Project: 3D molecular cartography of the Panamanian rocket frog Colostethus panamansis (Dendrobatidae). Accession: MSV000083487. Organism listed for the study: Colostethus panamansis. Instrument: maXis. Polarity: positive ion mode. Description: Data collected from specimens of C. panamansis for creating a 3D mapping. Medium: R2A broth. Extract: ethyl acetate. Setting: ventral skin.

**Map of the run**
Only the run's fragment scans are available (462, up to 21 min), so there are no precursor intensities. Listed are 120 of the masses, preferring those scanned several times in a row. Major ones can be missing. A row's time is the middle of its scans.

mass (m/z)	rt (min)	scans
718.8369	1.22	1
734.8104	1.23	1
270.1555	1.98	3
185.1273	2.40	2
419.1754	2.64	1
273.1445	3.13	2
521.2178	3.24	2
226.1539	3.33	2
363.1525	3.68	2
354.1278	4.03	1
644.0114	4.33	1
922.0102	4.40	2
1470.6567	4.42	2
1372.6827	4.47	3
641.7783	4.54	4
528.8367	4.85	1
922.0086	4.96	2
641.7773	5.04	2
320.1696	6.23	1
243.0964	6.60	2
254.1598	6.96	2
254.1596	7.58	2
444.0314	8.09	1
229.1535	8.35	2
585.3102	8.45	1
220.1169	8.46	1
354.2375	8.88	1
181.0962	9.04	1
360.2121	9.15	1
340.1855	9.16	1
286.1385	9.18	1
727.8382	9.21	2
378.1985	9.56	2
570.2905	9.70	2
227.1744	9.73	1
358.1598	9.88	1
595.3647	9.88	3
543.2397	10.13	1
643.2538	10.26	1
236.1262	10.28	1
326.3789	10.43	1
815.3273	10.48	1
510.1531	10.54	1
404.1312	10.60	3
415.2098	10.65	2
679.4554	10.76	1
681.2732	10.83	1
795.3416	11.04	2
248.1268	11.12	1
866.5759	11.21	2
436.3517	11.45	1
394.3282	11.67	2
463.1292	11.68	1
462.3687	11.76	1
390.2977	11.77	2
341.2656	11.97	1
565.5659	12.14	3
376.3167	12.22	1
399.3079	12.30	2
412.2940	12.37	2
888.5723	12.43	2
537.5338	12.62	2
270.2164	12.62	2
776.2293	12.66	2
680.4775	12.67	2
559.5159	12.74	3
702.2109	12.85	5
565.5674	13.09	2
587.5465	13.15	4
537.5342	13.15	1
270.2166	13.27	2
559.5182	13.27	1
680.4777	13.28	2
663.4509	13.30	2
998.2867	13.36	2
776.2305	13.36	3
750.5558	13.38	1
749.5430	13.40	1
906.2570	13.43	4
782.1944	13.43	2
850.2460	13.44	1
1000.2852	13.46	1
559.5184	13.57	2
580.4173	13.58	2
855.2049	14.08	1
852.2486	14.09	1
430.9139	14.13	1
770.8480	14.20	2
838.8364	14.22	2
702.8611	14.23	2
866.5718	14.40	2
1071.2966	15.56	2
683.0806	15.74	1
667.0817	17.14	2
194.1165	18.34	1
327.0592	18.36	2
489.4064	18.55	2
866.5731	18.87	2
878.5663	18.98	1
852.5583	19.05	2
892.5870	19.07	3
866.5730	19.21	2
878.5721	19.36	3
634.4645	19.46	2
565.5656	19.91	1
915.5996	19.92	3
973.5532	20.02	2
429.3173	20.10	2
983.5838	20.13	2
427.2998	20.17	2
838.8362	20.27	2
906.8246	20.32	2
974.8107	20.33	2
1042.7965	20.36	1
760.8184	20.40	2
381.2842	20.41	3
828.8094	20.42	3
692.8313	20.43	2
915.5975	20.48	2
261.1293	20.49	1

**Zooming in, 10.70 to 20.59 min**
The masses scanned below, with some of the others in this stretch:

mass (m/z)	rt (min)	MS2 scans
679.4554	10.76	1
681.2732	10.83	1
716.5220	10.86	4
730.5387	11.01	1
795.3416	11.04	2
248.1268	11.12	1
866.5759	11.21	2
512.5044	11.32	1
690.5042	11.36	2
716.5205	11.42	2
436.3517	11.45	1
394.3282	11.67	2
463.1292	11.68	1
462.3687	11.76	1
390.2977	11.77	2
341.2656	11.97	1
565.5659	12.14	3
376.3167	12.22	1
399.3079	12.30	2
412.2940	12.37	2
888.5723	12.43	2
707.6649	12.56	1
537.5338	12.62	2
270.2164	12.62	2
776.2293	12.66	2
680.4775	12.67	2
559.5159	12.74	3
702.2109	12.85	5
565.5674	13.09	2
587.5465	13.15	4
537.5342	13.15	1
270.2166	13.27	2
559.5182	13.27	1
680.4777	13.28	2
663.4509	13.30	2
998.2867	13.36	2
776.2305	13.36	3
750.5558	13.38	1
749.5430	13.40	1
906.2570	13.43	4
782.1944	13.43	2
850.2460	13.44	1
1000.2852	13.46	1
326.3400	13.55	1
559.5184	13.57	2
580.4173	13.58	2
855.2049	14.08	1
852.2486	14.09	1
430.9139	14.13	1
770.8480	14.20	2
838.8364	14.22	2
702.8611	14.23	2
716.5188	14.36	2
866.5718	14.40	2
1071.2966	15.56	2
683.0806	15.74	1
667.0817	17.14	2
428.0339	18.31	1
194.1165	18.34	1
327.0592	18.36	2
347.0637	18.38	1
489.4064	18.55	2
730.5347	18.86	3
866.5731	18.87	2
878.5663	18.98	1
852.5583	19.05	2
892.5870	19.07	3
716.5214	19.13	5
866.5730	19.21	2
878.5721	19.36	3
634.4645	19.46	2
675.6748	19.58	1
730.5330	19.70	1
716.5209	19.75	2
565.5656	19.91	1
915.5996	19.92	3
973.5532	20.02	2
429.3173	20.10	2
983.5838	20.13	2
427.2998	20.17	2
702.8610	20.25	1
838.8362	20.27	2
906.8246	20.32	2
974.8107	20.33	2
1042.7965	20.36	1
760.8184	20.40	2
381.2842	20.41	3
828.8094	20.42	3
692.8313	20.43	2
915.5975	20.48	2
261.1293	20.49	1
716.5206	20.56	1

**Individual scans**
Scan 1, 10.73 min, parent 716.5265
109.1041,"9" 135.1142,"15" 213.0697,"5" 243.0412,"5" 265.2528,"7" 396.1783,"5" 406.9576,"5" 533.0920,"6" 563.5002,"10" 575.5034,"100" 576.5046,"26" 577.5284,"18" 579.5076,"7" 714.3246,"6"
phosphatidylethanolamine; PE 34:2; C39H74NO8P; [M+H]+.
Fragment ions: m/z 579.5076 C33H72O5P+; m/z 575.5034 C37H67O4+; m/z 396.1783 C16H31NO8P+; m/z 265.2528 C18H33O+

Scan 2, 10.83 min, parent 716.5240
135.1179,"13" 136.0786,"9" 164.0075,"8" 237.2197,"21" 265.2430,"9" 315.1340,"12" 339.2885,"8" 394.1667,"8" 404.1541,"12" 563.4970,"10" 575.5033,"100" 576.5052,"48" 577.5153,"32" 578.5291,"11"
Lipid: PE 34:2 (C39H74NO8P, [M+H]+).
Fragment ions: m/z 575.5033 C37H67O4+; m/z 394.1667 C16H29NO8P+; m/z 339.2885 C21H39O3+; m/z 315.1340 C15H24O5P+; m/z 237.2197 C16H29O+; m/z 135.1179 C10H15+

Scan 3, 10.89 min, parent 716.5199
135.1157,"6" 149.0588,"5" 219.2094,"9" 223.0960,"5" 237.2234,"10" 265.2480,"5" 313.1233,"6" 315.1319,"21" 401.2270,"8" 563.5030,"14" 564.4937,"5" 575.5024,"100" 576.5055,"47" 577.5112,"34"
Fragments are those of a phosphatidylethanolamine. Mass fits PE 34:2, C39H74NO8P, as [M+H]+.
Fragment ions: m/z 575.5024 C37H67O4+; m/z 563.5030 C36H67O4+; m/z 401.2270 C17H38O8P+; m/z 237.2234 C16H29O+; m/z 223.0960 C12H15O4+; m/z 219.2094 C16H27+; m/z 149.0588 C9H9O2+; m/z 135.1157 C10H15+

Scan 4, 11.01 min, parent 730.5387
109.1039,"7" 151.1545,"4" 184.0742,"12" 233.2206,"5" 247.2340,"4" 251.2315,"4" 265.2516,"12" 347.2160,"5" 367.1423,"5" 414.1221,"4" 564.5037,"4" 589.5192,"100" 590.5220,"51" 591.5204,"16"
Ion formula C40H77NO8P+; adduct and structure open. (p = 0.99). Class: Glycerophospholipids.
Fragment ions: m/z 590.5220 C34H73NO4P+; m/z 589.5192 C38H69O4+; m/z 265.2516 C18H33O+

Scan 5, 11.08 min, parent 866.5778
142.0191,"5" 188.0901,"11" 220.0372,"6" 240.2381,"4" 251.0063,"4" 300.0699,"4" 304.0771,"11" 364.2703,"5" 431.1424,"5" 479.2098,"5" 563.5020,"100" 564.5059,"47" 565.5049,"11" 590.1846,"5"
Ion formula probably C44H85NO13P+. (p = 0.66).
Fragment ions: m/z 364.2703 C18H38NO6+; m/z 300.0699 C12H14NO8+; m/z 188.0901 C8H14NO4+

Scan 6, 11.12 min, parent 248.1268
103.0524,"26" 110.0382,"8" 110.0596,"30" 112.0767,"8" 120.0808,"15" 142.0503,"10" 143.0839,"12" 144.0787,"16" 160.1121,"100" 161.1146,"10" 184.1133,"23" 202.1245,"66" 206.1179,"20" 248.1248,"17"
Likely formula C14H17NO3 ([M+H]+, ion C14H18NO3+). (p = 0.93). Class: Carboxylic acids and derivatives.
Structure candidates for C14H17NO3 [M+H]+, most likely first: 2-(4-oxopent-2-en-2-ylamino)-3-phenylpropanoic acid, CC(=O)C=C(C)NC(Cc1ccccc1)C(=O)O 45%; other 55%
Fragment ions: m/z 206.1179 C12H16NO2+; m/z 202.1245 C13H16NO+; m/z 184.1133 C13H14N+; m/z 160.1121 C11H14N+; m/z 143.0839 C11H11+; m/z 142.0503 C6H8NO3+; m/z 120.0808 C8H10N+; m/z 112.0767 C6H10NO+; m/z 110.0596 C6H8NO+; m/z 103.0524 C8H7+

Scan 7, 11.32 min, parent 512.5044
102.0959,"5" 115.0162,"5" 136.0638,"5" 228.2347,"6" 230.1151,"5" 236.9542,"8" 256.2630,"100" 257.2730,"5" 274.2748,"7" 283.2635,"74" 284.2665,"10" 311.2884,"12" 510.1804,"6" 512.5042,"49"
Ion formula C32H66NO3+; adduct and structure open. (p = 0.94).
Fragment ions: m/z 512.5042 C32H66NO3+ (precursor); m/z 283.2635 C18H35O2+; m/z 274.2748 C16H36NO2+; m/z 256.2630 C16H34NO+; m/z 228.2347 C14H30NO+

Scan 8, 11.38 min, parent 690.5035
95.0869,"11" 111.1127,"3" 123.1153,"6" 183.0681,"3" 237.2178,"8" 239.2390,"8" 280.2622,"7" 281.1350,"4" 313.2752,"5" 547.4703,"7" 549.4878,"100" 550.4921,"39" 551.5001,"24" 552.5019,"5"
Lipid: PE 32:1 (C37H72NO8P, [M+H]+).
Fragment ions: m/z 549.4878 C35H65O4+; m/z 313.2752 C19H37O3+; m/z 280.2622 C18H34NO+; m/z 239.2390 C16H31O+; m/z 123.1153 C9H15+; m/z 95.0869 C7H11+

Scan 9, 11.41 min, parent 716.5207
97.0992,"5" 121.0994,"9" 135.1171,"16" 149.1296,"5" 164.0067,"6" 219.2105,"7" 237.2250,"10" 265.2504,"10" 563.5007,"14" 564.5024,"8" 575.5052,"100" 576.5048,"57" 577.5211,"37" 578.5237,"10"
phosphatidylethanolamine; PE 34:2; C39H74NO8P; [M+H]+. Sum composition; the individual chains are not resolved.
Fragment ions: m/z 577.5211 C37H69O4+; m/z 575.5052 C37H67O4+; m/z 564.5024 C35H66NO4+; m/z 265.2504 C18H33O+; m/z 219.2105 C16H27+; m/z 135.1171 C10H15+; m/z 121.0994 C9H13+

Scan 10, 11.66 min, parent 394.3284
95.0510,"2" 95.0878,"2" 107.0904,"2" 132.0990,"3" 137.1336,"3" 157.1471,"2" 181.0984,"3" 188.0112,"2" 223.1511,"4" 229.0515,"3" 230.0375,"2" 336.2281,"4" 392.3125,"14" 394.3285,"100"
Low-mass fragments fit 137.1336 C10H17+, 95.0510 C6H7O+.

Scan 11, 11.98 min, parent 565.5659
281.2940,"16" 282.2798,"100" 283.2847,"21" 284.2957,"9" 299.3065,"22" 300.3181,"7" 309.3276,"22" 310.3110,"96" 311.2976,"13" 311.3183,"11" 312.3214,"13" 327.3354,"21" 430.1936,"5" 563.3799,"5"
Likely formula C36H72N2O2 ([M+H]+, ion C36H73N2O2+). (p = 0.96).
Structure candidates for C36H72N2O2 [M+H]+, most likely first: N-[2-(hexadecanoylamino)ethyl]octadecanamide, CCCCCCCCCCCCCCCCCC(=O)NCCNC(=O)CCCCCCCCCCCCCCC 55%; other 45%
Fragment ions: m/z 327.3354 C20H43N2O+; m/z 311.2976 C20H39O2+; m/z 310.3110 C20H40NO+; m/z 309.3276 C20H41N2+; m/z 299.3065 C18H39N2O+; m/z 284.2957 C18H38NO+; m/z 282.2798 C18H36NO+; m/z 281.2940 C18H37N2+

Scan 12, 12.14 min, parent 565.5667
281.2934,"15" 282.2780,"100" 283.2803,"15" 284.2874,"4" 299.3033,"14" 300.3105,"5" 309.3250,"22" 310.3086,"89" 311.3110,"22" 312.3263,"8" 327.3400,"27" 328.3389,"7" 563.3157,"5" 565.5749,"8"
Likely formula C36H72N2O2 ([M+H]+, ion C36H73N2O2+). (p = 0.96).
Structure candidates for C36H72N2O2 [M+H]+, most likely first: N-[2-(hexadecanoylamino)ethyl]octadecanamide, CCCCCCCCCCCCCCCCCC(=O)NCCNC(=O)CCCCCCCCCCCCCCC 55%; other 45%
Fragment ions: m/z 327.3400 C20H43N2O+; m/z 312.3263 C20H42NO+; m/z 310.3086 C20H40NO+; m/z 309.3250 C20H41N2+; m/z 299.3033 C18H39N2O+; m/z 282.2780 C18H36NO+; m/z 281.2934 C18H37N2+

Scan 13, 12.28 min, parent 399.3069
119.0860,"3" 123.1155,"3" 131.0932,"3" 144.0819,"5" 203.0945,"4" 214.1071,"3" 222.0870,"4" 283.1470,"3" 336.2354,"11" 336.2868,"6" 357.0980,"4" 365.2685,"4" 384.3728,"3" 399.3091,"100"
No confident match or formula.

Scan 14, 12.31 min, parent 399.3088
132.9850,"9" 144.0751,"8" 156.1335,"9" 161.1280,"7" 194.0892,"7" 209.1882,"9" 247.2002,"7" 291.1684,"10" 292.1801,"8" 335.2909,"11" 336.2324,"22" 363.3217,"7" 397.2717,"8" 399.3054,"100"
Precursor loses CH2O2 + H2O to 335.2909. Low-mass fragments fit 144.0751 C5H10N3O2+.

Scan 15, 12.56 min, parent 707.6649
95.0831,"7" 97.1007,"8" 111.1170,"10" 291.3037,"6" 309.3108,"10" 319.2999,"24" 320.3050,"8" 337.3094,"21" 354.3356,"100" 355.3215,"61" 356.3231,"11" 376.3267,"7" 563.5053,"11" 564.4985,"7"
The ion at 354.3356 would be the monomer if this is a proton-bound dimer. Low-mass fragments fit 111.1170 C8H15+, 97.1007 C7H13+.

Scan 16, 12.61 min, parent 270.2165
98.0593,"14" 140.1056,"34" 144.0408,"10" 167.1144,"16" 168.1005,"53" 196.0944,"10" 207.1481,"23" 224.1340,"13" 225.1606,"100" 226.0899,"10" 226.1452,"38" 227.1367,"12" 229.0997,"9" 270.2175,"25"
Likely formula C14H27N3O2 ([M+H]+, ion C14H28N3O2+). A better scan would help confirm this. (p = 0.83).
Fragment ions: m/z 225.1606 C12H21N2O2+; m/z 207.1481 C12H19N2O+; m/z 168.1005 C9H14NO2+; m/z 140.1056 C8H14NO+; m/z 98.0593 C5H8NO+

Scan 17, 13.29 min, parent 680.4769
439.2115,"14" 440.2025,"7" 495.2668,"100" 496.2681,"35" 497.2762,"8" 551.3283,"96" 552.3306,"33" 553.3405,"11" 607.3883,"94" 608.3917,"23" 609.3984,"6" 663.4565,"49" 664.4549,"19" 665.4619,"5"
Likely Tris(2,4-di-tert-butylphenyl)phosphate, CC(C)(C)c1ccc(OP(=O)(Oc2ccc(C(C)(C)C)cc2C(C)(C)C)Oc2ccc(C(C)(C)C)cc2C(C)(C)C)c(C(C)(C)C)c1 (C42H63O4P, [M+NH4]+). (p = 0.73). Class: Organic phosphoric acids and derivatives.
Structure candidates for C42H63O4P [M+NH4]+, most likely first: Tris(2,4-di-tert-butylphenyl)phosphate, CC(C)(C)c1ccc(OP(=O)(Oc2ccc(C(C)(C)C)cc2C(C)(C)C)Oc2ccc(C(C)(C)C)cc2C(C)(C)C)c(C(C)(C)C)c1 73%; other 27%
Fragment ions: m/z 664.4549 C41H63NO4P+; m/z 663.4565 C42H64O4P+; m/z 607.3883 C38H56O4P+; m/z 553.3405 C34H50O4P+; m/z 551.3283 C34H48O4P+; m/z 497.2762 C30H42O4P+; m/z 495.2668 C30H40O4P+; m/z 440.2025 C25H31NO4P+

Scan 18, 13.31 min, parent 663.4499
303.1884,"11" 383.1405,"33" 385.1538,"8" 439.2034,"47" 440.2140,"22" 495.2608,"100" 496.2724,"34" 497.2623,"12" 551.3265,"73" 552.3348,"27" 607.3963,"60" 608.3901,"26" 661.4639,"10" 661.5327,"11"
Appears at about the same time as scan 17, and together they fit one molecule, C42H63O4P, as [M+NH4]+ there and [M+H]+ here. The ion is then C42H64O4P+.
Fragment ions: m/z 607.3963 C38H56O4P+; m/z 551.3265 C34H48O4P+; m/z 495.2608 C30H40O4P+; m/z 439.2034 C26H32O4P+; m/z 385.1538 C22H26O4P+; m/z 383.1405 C22H24O4P+

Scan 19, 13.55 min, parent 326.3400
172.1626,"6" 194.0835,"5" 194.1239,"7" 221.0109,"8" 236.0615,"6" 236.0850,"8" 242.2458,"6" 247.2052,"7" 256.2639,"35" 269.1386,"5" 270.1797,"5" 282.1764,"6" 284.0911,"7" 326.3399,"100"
Candidate ion formulas, none certain: C21H44NO+ 0.18.

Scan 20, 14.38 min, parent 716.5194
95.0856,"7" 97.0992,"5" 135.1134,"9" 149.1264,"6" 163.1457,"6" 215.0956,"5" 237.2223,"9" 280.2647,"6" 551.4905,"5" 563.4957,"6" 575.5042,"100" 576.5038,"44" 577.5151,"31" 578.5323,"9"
Lipid: PE 34:2 (C39H74NO8P, [M+H]+).
Fragment ions: m/z 575.5042 C37H67O4+; m/z 280.2647 C18H34NO+; m/z 237.2223 C16H29O+; m/z 95.0856 C7H11+

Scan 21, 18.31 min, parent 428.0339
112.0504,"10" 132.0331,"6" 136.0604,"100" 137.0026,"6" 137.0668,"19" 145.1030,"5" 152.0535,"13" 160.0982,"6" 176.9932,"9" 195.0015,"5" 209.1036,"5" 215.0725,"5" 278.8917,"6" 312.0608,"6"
Ion formula probably C10H16N5O10P2+. (p = 0.60).
Fragment ions: m/z 209.1036 C9H13N4O2+

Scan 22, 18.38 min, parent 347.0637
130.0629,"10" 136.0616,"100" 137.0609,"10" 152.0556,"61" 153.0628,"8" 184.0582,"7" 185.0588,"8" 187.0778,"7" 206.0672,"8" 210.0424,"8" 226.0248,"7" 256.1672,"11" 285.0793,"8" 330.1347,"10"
Candidate ion formulas, none certain: C12H16N2O8P+ 0.18.

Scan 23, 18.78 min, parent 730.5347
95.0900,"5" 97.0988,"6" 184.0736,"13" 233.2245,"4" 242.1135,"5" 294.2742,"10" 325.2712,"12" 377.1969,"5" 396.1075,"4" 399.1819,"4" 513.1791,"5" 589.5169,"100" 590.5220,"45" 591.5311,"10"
Ion formula C40H77NO8P+; adduct and structure open. (p = 0.96). Class: Glycerophospholipids.
Fragment ions: m/z 589.5169 C38H69O4+; m/z 325.2712 C20H37O3+; m/z 242.1135 C8H21NO5P+; m/z 233.2245 C17H29+

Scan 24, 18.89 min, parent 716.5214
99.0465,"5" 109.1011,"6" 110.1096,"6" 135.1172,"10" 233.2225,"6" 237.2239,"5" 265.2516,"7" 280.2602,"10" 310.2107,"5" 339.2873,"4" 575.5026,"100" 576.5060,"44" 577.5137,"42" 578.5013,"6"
Fragments are those of a phosphatidylethanolamine. Mass fits PE 34:2, C39H74NO8P, as [M+H]+. Sum composition; the individual chains are not resolved.
Fragment ions: m/z 575.5026 C37H67O4+; m/z 339.2873 C21H39O3+; m/z 310.2107 C14H33NO4P+; m/z 280.2602 C18H34NO+; m/z 265.2516 C18H33O+; m/z 237.2239 C16H29O+; m/z 135.1172 C10H15+; m/z 109.1011 C8H13+

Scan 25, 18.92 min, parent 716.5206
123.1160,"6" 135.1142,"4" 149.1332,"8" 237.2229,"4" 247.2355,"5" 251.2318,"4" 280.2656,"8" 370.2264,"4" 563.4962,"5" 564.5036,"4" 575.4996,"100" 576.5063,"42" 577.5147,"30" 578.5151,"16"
Level 3: PE 34:2 | C39H74NO8P | [M+H]+. Sum composition; the individual chains are not resolved.
Fragment ions: m/z 578.5151 C36H68NO4+; m/z 576.5063 C33H71NO4P+; m/z 575.4996 C37H67O4+; m/z 280.2656 C18H34NO+; m/z 237.2229 C16H29O+; m/z 149.1332 C11H17+; m/z 123.1160 C9H15+

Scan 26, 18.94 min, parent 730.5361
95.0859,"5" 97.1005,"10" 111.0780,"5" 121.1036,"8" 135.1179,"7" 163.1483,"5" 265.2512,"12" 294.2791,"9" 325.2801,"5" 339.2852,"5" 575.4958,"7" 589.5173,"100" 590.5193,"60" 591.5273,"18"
PE 35:2, C40H76NO8P, [M+H]+; phosphatidylethanolamine by its class-specific fragments. Only the total of carbons and double bonds is known.
Fragment ions: m/z 589.5173 C38H69O4+; m/z 294.2791 C19H36NO+; m/z 265.2512 C18H33O+; m/z 163.1483 C12H19+; m/z 135.1179 C10H15+; m/z 97.1005 C7H13+; m/z 95.0859 C7H11+

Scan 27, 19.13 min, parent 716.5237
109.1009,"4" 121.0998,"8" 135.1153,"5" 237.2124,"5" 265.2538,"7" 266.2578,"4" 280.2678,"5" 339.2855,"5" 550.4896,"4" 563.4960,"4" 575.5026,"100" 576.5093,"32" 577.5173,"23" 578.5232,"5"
PE 34:2, C39H74NO8P, [M+H]+; phosphatidylethanolamine by its class-specific fragments. Sum composition; the individual chains are not resolved.
Fragment ions: m/z 576.5093 C33H71NO4P+; m/z 575.5026 C37H67O4+; m/z 339.2855 C21H39O3+; m/z 265.2538 C18H33O+; m/z 135.1153 C10H15+; m/z 121.0998 C9H13+; m/z 109.1009 C8H13+

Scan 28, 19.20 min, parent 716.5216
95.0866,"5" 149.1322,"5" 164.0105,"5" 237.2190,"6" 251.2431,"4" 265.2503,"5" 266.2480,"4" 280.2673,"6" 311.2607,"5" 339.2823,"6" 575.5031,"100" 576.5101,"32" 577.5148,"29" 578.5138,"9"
Level 3: PE 34:2 | C39H74NO8P | [M+H]+.
Fragment ions: m/z 576.5101 C33H71NO4P+; m/z 575.5031 C37H67O4+; m/z 266.2480 C17H32NO+; m/z 265.2503 C18H33O+; m/z 237.2190 C16H29O+; m/z 164.0105 C4H7NO4P+; m/z 149.1322 C11H17+; m/z 95.0866 C7H11+

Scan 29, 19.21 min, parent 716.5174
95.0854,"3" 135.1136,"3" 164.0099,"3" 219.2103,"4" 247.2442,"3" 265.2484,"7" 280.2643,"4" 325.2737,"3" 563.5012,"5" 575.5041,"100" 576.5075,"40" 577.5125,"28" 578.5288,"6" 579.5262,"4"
Likely formula C39H74NO8P ([M+H]+, ion C39H75NO8P+). (p = 0.94). Class: Glycerophospholipids.
Fragment ions: m/z 575.5041 C37H67O4+

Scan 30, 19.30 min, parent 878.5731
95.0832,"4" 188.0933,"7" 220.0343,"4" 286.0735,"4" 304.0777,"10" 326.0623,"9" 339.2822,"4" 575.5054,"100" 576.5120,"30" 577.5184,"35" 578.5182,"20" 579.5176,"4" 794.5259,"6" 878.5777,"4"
Likely formula C45H84NO13P ([M+H]+, ion C45H85NO13P+). (p = 0.93). Class: Glycerophospholipids.
Fragment ions: m/z 878.5777 C45H85NO13P+ (precursor); m/z 579.5176 C33H72O5P+; m/z 578.5182 C36H68NO4+; m/z 577.5184 C37H69O4+; m/z 576.5120 C33H71NO4P+; m/z 575.5054 C37H67O4+; m/z 188.0933 C8H14NO4+

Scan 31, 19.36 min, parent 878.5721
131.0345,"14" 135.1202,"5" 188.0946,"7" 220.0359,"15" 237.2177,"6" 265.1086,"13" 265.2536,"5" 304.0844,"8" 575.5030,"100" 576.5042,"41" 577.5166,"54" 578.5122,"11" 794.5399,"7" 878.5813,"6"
Likely formula C45H84NO13P ([M+H]+, ion C45H85NO13P+). (p = 0.91). Class: Glycerophospholipids.
Fragment ions: m/z 878.5813 C45H85NO13P+ (precursor); m/z 575.5030 C37H67O4+; m/z 265.2536 C18H33O+; m/z 265.1086 C14H17O5+; m/z 220.0359 C7H11NO5P+; m/z 131.0345 C5H7O4+

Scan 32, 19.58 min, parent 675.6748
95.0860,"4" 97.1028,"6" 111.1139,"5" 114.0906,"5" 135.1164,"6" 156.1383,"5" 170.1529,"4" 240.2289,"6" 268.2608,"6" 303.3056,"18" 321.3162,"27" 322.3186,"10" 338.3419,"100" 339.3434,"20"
Ion formula C44H87N2O2+; adduct and structure open. (p = 1.00). Class: Fatty Acyls.
Fragment ions: m/z 338.3419 C22H44NO+; m/z 321.3162 C22H41O+; m/z 303.3056 C22H39+; m/z 268.2608 C17H34NO+; m/z 170.1529 C10H20NO+; m/z 156.1383 C9H18NO+; m/z 135.1164 C10H15+; m/z 114.0906 C6H12NO+; m/z 97.1028 C7H13+; m/z 95.0860 C7H11+

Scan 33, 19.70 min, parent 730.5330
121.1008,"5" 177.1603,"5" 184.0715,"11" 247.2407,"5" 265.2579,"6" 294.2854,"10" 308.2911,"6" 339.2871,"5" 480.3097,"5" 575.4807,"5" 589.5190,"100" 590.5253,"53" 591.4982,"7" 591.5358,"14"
Ion formula C40H77NO8P+; adduct and structure open. (p = 0.99). Class: Glycerophospholipids.
Fragment ions: m/z 591.5358 C38H71O4+; m/z 591.4982 C37H67O5+; m/z 590.5253 C34H73NO4P+; m/z 589.5190 C38H69O4+; m/z 575.4807 C33H68O5P+; m/z 480.3097 C23H47NO7P+; m/z 339.2871 C21H39O3+; m/z 247.2407 C18H31+; m/z 184.0715 C5H15NO4P+; m/z 121.1008 C9H13+

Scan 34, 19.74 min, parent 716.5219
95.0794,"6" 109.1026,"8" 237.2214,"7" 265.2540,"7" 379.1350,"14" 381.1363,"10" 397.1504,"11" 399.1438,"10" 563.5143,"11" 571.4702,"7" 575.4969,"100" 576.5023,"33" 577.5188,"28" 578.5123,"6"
PE 34:2, C39H74NO8P, [M+H]+; phosphatidylethanolamine by its class-specific fragments.
Fragment ions: m/z 577.5188 C37H69O4+; m/z 563.5143 C33H72O4P+; m/z 265.2540 C18H33O+; m/z 237.2214 C16H29O+; m/z 109.1026 C8H13+

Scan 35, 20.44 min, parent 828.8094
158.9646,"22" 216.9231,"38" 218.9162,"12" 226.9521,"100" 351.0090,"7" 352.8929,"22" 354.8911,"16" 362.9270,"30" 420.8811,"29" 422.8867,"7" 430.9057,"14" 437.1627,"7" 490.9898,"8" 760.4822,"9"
Reads as salt cluster ion (C11H11O22ClNa13+). (p = 0.58)

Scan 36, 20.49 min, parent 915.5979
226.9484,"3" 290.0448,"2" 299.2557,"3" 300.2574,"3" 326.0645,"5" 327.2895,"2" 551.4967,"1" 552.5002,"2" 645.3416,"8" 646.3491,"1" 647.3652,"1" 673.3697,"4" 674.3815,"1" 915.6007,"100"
A weak lead: PI 40:4, C49H87O13P, [M+H]+. (p = 0.58).
Fragment ions: m/z 915.6007 C49H88O13P+ (precursor); m/z 673.3697 C34H58O11P+; m/z 327.2895 C20H39O3+; m/z 299.2557 C18H35O3+

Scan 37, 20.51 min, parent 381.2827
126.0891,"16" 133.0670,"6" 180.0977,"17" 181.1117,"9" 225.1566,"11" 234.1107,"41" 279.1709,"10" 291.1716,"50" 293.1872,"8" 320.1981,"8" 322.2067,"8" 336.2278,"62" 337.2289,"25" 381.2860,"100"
Ion formula probably C20H37N4O3+. A better scan would help confirm this.

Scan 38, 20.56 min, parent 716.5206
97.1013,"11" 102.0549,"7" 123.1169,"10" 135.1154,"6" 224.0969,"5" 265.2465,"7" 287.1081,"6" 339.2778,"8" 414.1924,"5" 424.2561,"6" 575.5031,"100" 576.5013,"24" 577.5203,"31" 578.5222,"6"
[M+H]+ of PE 34:2, C39H74NO8P (rule-based lipid annotation). Sum composition; the individual chains are not resolved.
Fragment ions: m/z 577.5203 C37H69O4+; m/z 576.5013 C36H66NO4+; m/z 575.5031 C37H67O4+; m/z 135.1154 C10H15+; m/z 123.1169 C9H15+; m/z 102.0549 C4H8NO2+; m/z 97.1013 C7H13+

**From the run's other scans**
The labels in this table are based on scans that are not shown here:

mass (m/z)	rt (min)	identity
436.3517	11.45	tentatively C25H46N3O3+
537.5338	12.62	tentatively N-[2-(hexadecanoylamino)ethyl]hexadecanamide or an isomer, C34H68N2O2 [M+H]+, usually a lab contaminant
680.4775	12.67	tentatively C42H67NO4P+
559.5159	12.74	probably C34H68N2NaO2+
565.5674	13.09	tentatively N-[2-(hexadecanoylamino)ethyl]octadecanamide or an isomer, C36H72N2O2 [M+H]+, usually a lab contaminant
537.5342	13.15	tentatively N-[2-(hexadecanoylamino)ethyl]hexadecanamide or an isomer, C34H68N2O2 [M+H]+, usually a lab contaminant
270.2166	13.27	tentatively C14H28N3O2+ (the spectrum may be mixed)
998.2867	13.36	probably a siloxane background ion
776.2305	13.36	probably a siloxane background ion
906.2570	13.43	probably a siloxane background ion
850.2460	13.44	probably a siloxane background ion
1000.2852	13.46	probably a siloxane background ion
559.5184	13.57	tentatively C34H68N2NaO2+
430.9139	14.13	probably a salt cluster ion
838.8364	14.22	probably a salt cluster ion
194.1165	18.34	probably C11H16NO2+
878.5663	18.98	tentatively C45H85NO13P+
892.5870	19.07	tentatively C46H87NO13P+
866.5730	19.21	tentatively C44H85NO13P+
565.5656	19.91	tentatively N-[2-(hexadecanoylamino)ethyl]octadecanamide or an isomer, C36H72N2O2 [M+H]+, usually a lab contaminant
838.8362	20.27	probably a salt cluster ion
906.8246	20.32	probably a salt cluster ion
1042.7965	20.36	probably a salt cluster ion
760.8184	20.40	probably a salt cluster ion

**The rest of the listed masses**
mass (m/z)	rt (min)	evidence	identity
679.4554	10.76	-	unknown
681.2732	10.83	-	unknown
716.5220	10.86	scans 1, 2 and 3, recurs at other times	PE 34:2, C39H74NO8P [M+H]+ (perhaps background, or a peak's tail)
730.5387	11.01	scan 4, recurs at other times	C40H77NO8P+ (perhaps background, or a peak's tail)
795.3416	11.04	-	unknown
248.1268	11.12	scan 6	probably C14H17NO3 [M+H]+
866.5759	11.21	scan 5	tentatively C44H85NO13P+
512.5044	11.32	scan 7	C32H66NO3+
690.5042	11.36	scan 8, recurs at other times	PE 32:1, C37H72NO8P [M+H]+ (perhaps background, or a peak's tail)
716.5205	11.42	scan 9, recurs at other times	PE 34:2, C39H74NO8P [M+H]+ (perhaps background, or a peak's tail)
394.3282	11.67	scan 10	unknown
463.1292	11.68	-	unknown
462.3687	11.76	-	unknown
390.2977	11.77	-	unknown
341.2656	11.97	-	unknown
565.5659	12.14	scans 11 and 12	probably C36H72N2O2 [M+H]+
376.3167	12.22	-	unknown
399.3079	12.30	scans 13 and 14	unknown
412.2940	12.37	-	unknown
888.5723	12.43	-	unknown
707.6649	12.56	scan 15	unknown
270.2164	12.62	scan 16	probably C14H27N3O2 [M+H]+
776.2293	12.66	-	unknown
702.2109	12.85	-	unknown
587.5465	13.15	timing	probably [M+Na]+ of the molecule that gives 565.5674 (tentatively N-[2-(hexadecanoylamino)ethyl]octadecanamide or an isomer), usually a lab contaminant
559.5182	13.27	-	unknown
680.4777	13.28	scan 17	likely Tris(2,4-di-tert-butylphenyl)phosphate, C42H63O4P [M+NH4]+, usually a lab contaminant
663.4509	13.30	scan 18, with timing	probably [M+H]+ of the molecule that gives 680.4777 (likely Tris(2,4-di-tert-butylphenyl)phosphate), usually a lab contaminant
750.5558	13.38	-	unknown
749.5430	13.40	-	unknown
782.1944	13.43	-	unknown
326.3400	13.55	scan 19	unknown
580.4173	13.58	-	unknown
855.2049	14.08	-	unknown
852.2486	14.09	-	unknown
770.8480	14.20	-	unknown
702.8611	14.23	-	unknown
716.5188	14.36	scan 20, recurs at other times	PE 34:2, C39H74NO8P [M+H]+ (perhaps background, or a peak's tail)
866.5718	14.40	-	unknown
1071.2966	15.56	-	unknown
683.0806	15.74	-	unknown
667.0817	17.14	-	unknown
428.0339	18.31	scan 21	tentatively C10H16N5O10P2+
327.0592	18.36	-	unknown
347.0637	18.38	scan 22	unknown
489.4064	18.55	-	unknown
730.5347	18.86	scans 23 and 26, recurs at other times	PE 35:2, C40H76NO8P [M+H]+ (perhaps background, or a peak's tail)
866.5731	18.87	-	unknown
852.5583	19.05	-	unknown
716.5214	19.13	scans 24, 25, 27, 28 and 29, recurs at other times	PE 34:2, C39H74NO8P [M+H]+ (perhaps background, or a peak's tail)
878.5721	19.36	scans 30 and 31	probably C45H84NO13P [M+H]+
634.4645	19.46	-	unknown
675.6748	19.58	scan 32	C44H87N2O2+
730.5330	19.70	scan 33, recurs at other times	C40H77NO8P+ (perhaps background, or a peak's tail)
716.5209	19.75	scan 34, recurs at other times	PE 34:2, C39H74NO8P [M+H]+ (perhaps background, or a peak's tail)
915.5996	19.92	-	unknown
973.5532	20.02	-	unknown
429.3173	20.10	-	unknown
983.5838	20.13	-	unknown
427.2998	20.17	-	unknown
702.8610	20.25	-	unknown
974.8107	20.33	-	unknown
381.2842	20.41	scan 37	tentatively C20H37N4O3+
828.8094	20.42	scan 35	probably a salt cluster ion
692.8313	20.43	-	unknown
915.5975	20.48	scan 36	tentatively PI 40:4, C49H87O13P [M+H]+
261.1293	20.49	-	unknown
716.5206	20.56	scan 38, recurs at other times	PE 34:2, C39H74NO8P [M+H]+ (perhaps background, or a peak's tail)

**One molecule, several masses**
- At 13.09 min, 2 masses probably come from one molecule, tentatively N-[2-(hexadecanoylamino)ethyl]octadecanamide or an isomer (C36H72N2O2), usually a lab contaminant: 565.5674 [M+H]+ and 587.5465 [M+Na]+.
- At 13.28 min, 2 masses probably come from one molecule, likely Tris(2,4-di-tert-butylphenyl)phosphate (C42H63O4P), usually a lab contaminant: 680.4777 [M+NH4]+ and 663.4509 [M+H]+.